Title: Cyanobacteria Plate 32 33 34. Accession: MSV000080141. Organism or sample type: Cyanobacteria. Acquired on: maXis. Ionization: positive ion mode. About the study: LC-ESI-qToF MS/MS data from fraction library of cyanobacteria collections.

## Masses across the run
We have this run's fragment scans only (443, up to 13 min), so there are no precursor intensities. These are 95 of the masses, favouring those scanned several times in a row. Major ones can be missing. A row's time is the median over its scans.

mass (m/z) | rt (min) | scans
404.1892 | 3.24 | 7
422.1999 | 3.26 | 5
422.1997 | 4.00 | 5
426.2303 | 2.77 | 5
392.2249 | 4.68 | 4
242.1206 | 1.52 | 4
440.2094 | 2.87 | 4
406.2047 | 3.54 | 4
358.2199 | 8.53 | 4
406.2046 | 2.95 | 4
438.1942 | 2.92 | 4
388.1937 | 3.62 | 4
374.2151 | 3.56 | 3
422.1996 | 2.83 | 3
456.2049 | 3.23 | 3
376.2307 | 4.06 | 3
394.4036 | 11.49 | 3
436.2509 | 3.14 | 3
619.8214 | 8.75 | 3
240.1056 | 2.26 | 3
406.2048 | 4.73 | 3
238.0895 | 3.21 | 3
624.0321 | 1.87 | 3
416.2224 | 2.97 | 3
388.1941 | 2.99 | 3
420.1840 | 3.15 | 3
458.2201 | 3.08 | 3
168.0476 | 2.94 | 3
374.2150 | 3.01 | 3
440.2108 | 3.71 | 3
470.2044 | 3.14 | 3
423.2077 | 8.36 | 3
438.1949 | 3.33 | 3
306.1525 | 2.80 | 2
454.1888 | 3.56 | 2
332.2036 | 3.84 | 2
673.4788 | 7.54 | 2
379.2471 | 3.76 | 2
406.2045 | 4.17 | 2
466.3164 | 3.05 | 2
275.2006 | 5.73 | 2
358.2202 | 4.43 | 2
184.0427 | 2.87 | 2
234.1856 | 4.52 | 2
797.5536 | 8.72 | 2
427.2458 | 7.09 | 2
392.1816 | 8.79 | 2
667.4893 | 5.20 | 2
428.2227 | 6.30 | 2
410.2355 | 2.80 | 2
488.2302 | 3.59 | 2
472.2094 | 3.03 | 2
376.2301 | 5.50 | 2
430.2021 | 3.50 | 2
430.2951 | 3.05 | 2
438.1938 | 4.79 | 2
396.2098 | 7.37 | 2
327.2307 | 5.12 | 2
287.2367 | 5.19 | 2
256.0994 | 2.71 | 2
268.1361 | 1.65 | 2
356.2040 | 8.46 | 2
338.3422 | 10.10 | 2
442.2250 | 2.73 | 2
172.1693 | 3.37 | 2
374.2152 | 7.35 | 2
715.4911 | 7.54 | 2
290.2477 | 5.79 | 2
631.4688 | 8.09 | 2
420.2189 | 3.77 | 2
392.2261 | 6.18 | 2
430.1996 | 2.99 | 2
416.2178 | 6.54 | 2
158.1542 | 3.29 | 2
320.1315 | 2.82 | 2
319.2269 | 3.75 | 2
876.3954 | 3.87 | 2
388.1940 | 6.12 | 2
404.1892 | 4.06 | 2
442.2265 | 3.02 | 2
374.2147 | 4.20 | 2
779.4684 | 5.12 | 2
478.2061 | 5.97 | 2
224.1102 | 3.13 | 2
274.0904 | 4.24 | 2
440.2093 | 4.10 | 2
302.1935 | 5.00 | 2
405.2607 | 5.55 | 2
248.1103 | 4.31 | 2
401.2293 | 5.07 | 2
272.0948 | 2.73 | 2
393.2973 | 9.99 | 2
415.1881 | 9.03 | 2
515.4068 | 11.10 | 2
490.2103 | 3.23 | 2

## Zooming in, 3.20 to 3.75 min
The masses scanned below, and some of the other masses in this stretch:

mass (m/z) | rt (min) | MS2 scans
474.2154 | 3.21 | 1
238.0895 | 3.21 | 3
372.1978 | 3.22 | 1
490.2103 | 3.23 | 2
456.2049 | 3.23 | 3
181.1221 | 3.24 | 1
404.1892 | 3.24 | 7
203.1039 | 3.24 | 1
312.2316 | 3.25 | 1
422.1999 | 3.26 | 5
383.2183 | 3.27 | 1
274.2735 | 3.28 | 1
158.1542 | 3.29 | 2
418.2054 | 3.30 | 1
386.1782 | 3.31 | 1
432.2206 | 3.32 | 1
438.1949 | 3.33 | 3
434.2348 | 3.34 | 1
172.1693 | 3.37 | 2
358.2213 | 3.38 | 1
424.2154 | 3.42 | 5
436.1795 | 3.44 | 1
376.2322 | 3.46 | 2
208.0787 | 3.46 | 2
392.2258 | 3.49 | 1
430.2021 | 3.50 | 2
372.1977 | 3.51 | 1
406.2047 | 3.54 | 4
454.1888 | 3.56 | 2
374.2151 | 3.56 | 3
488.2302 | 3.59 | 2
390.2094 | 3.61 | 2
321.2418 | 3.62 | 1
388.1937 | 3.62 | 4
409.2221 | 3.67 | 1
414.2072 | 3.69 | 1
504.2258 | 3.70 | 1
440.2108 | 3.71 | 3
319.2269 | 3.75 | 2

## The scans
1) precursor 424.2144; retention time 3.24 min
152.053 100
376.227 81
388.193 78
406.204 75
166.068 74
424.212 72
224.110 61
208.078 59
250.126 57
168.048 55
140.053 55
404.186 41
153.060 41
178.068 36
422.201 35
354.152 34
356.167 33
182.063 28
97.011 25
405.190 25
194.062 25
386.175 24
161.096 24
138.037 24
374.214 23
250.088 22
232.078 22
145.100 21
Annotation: Neutral losses: H2O to 406.204, 2 H2O to 388.193.

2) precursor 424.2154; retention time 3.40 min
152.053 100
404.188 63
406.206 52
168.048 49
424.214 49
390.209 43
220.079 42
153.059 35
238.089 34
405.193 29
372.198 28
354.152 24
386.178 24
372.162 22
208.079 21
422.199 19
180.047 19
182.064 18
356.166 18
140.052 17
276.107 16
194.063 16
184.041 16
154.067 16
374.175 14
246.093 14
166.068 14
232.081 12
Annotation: Tentative formulas, best first: C22H34NO5S+, score 0.72. If right, neutral C22H33NO5S, [M+H]+. Under C22H34NO5S+: peaks explained: 406.206 C22H32NO4S+, 372.162 C21H26NO3S+, 356.166 C21H26NO2S+, 354.152 C21H24NO2S+, 276.107 C15H18NO2S+, 246.093 C14H16NOS+, 238.089 C12H16NO2S+, 220.079 C12H14NOS+, 208.079 C11H14NOS+, 194.063 C10H12NOS+, 182.064 C9H12NOS+, 180.047 C9H10NOS+, 168.048 C8H10NOS+. Neutral losses: H2O to 406.206.

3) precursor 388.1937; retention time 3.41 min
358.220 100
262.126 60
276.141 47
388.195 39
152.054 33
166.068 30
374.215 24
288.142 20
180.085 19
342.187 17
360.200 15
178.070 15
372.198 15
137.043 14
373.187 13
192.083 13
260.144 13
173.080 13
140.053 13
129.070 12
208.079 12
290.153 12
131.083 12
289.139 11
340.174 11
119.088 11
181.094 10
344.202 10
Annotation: Neutral losses: CO to 360.200, CO2 to 344.202, CH2O2 to 342.187. Small ions: 129.070 C10H9+.

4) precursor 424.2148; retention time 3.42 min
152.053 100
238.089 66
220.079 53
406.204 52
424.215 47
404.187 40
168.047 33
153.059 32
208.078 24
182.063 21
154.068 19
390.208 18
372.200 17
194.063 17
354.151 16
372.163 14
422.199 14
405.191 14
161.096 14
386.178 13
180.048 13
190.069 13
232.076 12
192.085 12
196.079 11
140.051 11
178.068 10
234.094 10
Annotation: Tentative formulas, best first: C22H34NO5S+, score 0.80. If right, neutral C22H33NO5S, [M+H]+. Under C22H34NO5S+: assigned ions: 406.204 C22H32NO4S+, 372.163 C21H26NO3S+, 354.151 C21H24NO2S+, 238.089 C12H16NO2S+, 234.094 C13H16NOS+, 232.076 C16H10NO+, 220.079 C12H14NOS+, 208.078 C11H14NOS+, 196.079 C10H14NOS+, 194.063 C10H12NOS+, 192.085 C11H14NS+, 190.069 C11H12NS+, 182.063 C9H12NOS+, 180.048 C9H10NOS+, 168.047 C8H10NOS+, 161.096 C11H13O+, 154.068 C8H12NS+. Neutral losses: H2O to 406.204.

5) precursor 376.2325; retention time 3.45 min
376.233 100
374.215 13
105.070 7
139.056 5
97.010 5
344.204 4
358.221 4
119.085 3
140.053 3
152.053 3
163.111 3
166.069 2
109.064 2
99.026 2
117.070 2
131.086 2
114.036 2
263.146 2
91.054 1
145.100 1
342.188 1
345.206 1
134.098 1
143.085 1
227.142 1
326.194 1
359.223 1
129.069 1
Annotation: C22H34NO2S+; most likely C22H33NO2S as [M+H]+. No structure assigned. Estimated probability 0.77.
Peak assignments:
  376.233 precursor
  358.221 C22H32NOS+ (loss of H2O)
  344.204 C21H30NOS+ (loss of CH4O)
  342.188 C21H28NOS+
  326.194 C21H28NS+
  263.146 C16H23OS+
  227.142 C16H19O+
  163.111 C11H15O+
  145.100 C11H13+
  143.085 C11H11+
  131.086 C10H11+
  129.069 C10H9+
  119.085 C9H11+
  117.070 C9H9+
  114.036 C5H8NS+
  109.064 C7H9O+
  105.070 C8H9+
  99.026 C5H7S+
  97.010 C5H5S+
  91.054 C7H7+

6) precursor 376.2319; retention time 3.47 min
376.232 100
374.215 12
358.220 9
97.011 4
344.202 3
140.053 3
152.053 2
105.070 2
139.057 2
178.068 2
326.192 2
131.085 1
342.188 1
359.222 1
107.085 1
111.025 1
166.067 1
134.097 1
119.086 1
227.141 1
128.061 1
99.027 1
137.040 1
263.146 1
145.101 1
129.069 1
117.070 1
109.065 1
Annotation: C22H34NO2S+; most likely C22H33NO2S as [M+H]+. No structure assigned. A better scan would help confirm this. Estimated probability 0.73.
Peak assignments:
  376.232 precursor
  358.220 C22H32NOS+ (loss of H2O)
  344.202 C21H30NOS+ (loss of CH4O)
  342.188 C21H28NOS+
  326.192 C21H28NS+
  263.146 C16H23OS+
  145.101 C11H13+
  139.057 C8H11S+
  134.097 C9H12N+
  131.085 C10H11+
  129.069 C10H9+
  128.061 C10H8+•
  119.086 C9H11+
  117.070 C9H9+
  109.065 C7H9O+
  107.085 C8H11+
  105.070 C8H9+
  99.027 C5H7S+
  97.011 C5H5S+

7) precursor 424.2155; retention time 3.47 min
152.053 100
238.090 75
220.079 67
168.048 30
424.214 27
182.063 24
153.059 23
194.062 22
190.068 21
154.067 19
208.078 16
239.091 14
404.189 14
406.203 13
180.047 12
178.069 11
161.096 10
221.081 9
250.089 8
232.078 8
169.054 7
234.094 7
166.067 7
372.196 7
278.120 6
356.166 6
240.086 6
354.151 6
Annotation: Tentative formulas, best first: C22H34NO5S+, score 0.75. If right, neutral C22H33NO5S, [M+H]+. Under C22H34NO5S+: peaks explained: 406.203 C22H32NO4S+, 356.166 C21H26NO2S+, 354.151 C21H24NO2S+, 278.120 C15H20NO2S+, 250.089 C13H16NO2S+, 240.086 C11H14NO5+, 238.090 C12H16NO2S+, 234.094 C13H16NOS+, 232.078 C13H14NOS+, 220.079 C12H14NOS+, 208.078 C11H14NOS+, 194.062 C10H12NOS+, 190.068 C11H12NS+, 182.063 C9H12NOS+, 180.047 C9H10NOS+, 168.048 C8H10NOS+, 161.096 C11H13O+, 154.067 C8H12NS+. Neutral losses: H2O to 406.203.

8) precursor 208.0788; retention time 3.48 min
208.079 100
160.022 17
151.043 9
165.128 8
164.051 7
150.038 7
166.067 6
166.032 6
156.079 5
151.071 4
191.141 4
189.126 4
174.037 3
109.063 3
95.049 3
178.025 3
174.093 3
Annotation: Ion formula C11H14NOS+; adduct and structure open. A better scan would help confirm this.

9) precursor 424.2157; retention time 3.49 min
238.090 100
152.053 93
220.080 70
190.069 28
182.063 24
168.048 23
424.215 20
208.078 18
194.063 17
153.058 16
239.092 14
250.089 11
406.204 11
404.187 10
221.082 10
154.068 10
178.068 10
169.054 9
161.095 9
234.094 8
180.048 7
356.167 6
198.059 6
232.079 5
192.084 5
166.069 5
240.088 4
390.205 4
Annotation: Tentative formulas, best first: C22H34NO5S+, score 0.83. If right, neutral C22H33NO5S, [M+H]+. Under C22H34NO5S+: peaks explained: 406.204 C22H32NO4S+, 356.167 C21H26NO2S+, 250.089 C13H16NO2S+, 240.088 C11H14NO5+, 238.090 C12H16NO2S+, 234.094 C13H16NOS+, 232.079 C13H14NOS+, 220.080 C12H14NOS+, 208.078 C11H14NOS+, 198.059 C9H12NO2S+, 194.063 C10H12NOS+, 192.084 C11H14NS+, 190.069 C11H12NS+, 182.063 C9H12NOS+, 180.048 C9H10NOS+, 168.048 C8H10NOS+, 154.068 C8H12NS+. Neutral losses: H2O to 406.204.

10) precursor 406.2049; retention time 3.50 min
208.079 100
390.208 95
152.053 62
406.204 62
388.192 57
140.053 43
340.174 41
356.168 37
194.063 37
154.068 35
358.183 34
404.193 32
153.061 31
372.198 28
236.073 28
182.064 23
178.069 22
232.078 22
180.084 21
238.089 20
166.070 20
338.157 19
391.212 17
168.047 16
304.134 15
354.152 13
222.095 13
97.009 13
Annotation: Tentative formulas, best first: C22H32NO4S+, score 0.83. If right, neutral C22H31NO4S, [M+H]+. Under C22H32NO4S+: fragments: 388.192 C22H30NO3S+, 358.183 C21H28NO2S+, 356.168 C21H26NO2S+, 354.152 C21H24NO2S+, 340.174 C21H26NOS+, 338.157 C21H24NOS+, 238.089 C12H16NO2S+, 236.073 C12H14NO2S+, 232.078 C13H14NOS+, 222.095 C12H16NOS+, 208.079 C11H14NOS+, 194.063 C10H12NOS+, 182.064 C9H12NOS+, 180.084 C10H14NS+, 168.047 C8H10NOS+, 154.068 C8H12NS+. Neutral losses: H2O to 388.192.

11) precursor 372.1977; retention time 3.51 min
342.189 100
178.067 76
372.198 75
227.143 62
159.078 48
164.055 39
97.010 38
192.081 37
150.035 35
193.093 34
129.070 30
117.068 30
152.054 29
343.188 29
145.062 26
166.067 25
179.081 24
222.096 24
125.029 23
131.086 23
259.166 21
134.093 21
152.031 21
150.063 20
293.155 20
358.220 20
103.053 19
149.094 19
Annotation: Small ions: 131.086 C10H11+, 129.070 C10H9+.

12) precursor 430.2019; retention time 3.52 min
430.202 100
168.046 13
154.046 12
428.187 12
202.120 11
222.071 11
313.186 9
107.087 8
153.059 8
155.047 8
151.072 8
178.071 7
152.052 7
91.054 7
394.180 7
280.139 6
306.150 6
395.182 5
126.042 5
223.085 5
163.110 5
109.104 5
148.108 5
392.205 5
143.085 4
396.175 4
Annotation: Best ion formula, uncertain: C22H33NNaO4S+. Another ion of the same compound would help confirm this. Estimated probability 0.73.
Peak assignments:
  430.202 precursor
  313.186 C20H27NS+•
  223.085 C11H13NO4+•
  222.071 C12H14O2S+•
  202.120 C11H17NNaO+
  168.046 C6H11NNaOS+
  155.047 C9H8NaO+
  151.072 C7H12NaO2+
  143.085 C11H11+
  91.054 C7H7+

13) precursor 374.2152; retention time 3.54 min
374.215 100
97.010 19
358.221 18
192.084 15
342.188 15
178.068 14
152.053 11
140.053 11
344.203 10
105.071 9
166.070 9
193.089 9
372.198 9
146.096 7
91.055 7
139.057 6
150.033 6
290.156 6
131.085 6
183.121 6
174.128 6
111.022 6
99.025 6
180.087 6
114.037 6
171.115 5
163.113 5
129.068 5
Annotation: Best ion formula, uncertain: C22H32NO2S+. Estimated probability 0.60.
Peak assignments:
  374.215 precursor
  344.203 C21H30NOS+ (loss of CH2O)
  342.188 C21H28NOS+ (loss of CH4O)
  290.156 C17H24NOS+ (loss of C5H8O)
  193.089 C14H11N+•
  192.084 C11H14NS+
  183.121 C11H19S+
  174.128 C12H16N+
  146.096 C10H12N+
  139.057 C8H11S+
  131.085 C10H11+
  114.037 C5H8NS+
  99.025 C5H7S+
  97.010 C5H5S+
  91.055 C7H7+

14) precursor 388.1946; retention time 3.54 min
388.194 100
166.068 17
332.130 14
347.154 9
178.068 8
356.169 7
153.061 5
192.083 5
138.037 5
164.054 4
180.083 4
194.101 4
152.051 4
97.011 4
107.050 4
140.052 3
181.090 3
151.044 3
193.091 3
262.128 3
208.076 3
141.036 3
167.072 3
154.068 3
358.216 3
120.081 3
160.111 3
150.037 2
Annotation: Best ion formula, uncertain: C22H30NO3S+. Estimated probability 0.58.
Candidates, with the chance of each:
  CCCCC1(CC)CS(=O)(=O)c2ccc(N)cc2C(c2ccccc2)C1O as [M+H]+: 7%
  epothilone K, CC(=Cc1csc(C)n1)C1CC=CCCCC(C)C(=O)C(C)C(O)CC(=O)O1 as [M+H-H2O]+: 5%
  not listed: 88%
Peak assignments:
  388.194 precursor
  356.169 C21H26NO2S+ (loss of CH4O)
  347.154 C19H25NO3S+•
  332.130 C18H22NO3S+ (loss of C4H8)
  262.128 C15H20NOS+
  208.076 C14H10NO+
  194.101 C11H16NS+
  193.091 C11H15NS+•
  192.083 C11H14NS+
  181.090 C7H17O3S+
  164.054 C9H10NS+
  160.111 C11H14N+
  154.068 C8H12NS+
  151.044 C8H9NS+•
  150.037 C8H8NS+
  141.036 C7H9OS+
  138.037 C7H8NS+
  120.081 C8H10N+
  107.050 C7H7O+
  97.011 C5H5S+

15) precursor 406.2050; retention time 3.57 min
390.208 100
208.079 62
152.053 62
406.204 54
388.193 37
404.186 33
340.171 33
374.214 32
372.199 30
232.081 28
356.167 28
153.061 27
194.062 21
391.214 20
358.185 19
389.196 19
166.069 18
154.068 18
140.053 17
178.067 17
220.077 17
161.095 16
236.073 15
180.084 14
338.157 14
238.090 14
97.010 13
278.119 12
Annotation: Tentative formulas, best first: C22H32NO4S+, score 0.50. Neutral losses: H2O to 388.193.

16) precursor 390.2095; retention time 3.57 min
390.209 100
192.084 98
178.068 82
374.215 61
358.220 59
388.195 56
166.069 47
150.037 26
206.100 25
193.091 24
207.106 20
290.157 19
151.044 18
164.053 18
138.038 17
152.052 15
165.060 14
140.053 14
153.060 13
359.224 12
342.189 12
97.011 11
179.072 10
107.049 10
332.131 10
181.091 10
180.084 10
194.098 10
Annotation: Tentative formulas, best first: C22H32NO3S+, score 0.50.

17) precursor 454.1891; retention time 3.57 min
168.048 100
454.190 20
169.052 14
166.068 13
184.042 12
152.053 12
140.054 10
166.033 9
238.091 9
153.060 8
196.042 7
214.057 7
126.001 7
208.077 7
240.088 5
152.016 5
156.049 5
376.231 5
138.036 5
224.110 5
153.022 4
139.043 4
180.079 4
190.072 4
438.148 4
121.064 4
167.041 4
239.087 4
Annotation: Tentative formulas, best first: C22H32NO7S+, score 0.32.

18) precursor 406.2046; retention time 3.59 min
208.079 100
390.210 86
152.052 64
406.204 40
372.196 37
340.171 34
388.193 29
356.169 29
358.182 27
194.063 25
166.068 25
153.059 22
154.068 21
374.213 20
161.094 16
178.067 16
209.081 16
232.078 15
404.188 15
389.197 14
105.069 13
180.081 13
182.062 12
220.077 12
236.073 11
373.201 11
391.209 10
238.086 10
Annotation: Tentative formulas, best first: C22H32NO4S+, score 0.82. If right, neutral C22H31NO4S, [M+H]+. Under C22H32NO4S+: assigned ions: 388.193 C22H30NO3S+, 358.182 C21H28NO2S+, 356.169 C21H26NO2S+, 340.171 C21H26NOS+, 236.073 C12H14NO2S+, 232.078 C13H14NOS+, 220.077 C15H10NO+, 208.079 C11H14NOS+, 194.063 C10H12NOS+, 182.062 C9H12NOS+, 180.081 C13H10N+, 154.068 C8H12NS+, 105.069 C8H9+. Neutral losses: H2O to 388.193.

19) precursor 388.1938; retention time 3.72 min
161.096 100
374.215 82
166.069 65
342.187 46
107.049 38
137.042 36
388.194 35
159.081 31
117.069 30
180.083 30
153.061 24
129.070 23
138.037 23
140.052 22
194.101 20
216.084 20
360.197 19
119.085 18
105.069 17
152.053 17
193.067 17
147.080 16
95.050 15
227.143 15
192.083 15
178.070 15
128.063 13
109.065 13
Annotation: Neutral losses: CO to 360.197, CH2O2 to 342.187. Small ions: 129.070 C10H9+, 119.085 C9H11+, 117.069 C9H9+, 105.069 C8H9+.

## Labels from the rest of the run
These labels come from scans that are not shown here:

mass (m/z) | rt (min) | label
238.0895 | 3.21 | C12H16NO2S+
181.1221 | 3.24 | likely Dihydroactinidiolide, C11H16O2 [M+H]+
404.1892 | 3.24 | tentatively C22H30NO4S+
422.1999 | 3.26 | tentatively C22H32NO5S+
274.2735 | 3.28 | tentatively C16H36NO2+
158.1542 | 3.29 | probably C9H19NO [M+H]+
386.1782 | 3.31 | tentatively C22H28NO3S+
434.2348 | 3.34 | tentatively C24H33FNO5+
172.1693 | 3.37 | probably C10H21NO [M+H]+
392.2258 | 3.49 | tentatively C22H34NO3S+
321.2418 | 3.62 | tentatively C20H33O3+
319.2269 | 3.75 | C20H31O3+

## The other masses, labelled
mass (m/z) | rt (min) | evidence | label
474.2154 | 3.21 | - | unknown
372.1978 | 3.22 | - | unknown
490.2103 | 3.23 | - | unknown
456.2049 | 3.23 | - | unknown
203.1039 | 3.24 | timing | probably [M+Na]+ of the molecule that gives 181.1221 (likely Dihydroactinidiolide)
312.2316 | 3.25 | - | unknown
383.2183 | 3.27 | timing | probably [2M+Na]+ of the molecule that gives 181.1221 (likely Dihydroactinidiolide)
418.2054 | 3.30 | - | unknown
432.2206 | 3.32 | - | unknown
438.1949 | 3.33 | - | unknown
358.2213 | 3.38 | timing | probably [M+H-H2O]+ of the molecule that gives 376.2322 (C22H33NO2S)
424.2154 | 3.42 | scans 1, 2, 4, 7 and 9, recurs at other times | unknown (perhaps background, or a peak's tail)
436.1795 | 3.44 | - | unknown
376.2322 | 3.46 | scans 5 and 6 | probably C22H33NO2S [M+H]+
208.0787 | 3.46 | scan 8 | probably C11H14NOS+
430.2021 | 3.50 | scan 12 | tentatively C22H33NNaO4S+
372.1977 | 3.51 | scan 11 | unknown
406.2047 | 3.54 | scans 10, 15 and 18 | unknown
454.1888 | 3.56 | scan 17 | unknown
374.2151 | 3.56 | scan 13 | tentatively C22H32NO2S+
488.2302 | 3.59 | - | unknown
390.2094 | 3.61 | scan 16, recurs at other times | unknown (perhaps background, or a peak's tail)
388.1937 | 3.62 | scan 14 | tentatively C22H30NO3S+
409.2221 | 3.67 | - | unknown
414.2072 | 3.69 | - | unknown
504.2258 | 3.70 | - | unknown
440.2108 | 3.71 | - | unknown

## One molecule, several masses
- At 3.24 min, 3 masses probably come from one molecule, likely Dihydroactinidiolide (C11H16O2): 181.1221 [M+H]+, 203.1039 [M+Na]+ and 383.2183 [2M+Na]+.
- At 3.46 min, 2 masses probably come from one molecule, C22H33NO2S: 376.2322 [M+H]+ and 358.2213 [M+H-H2O]+.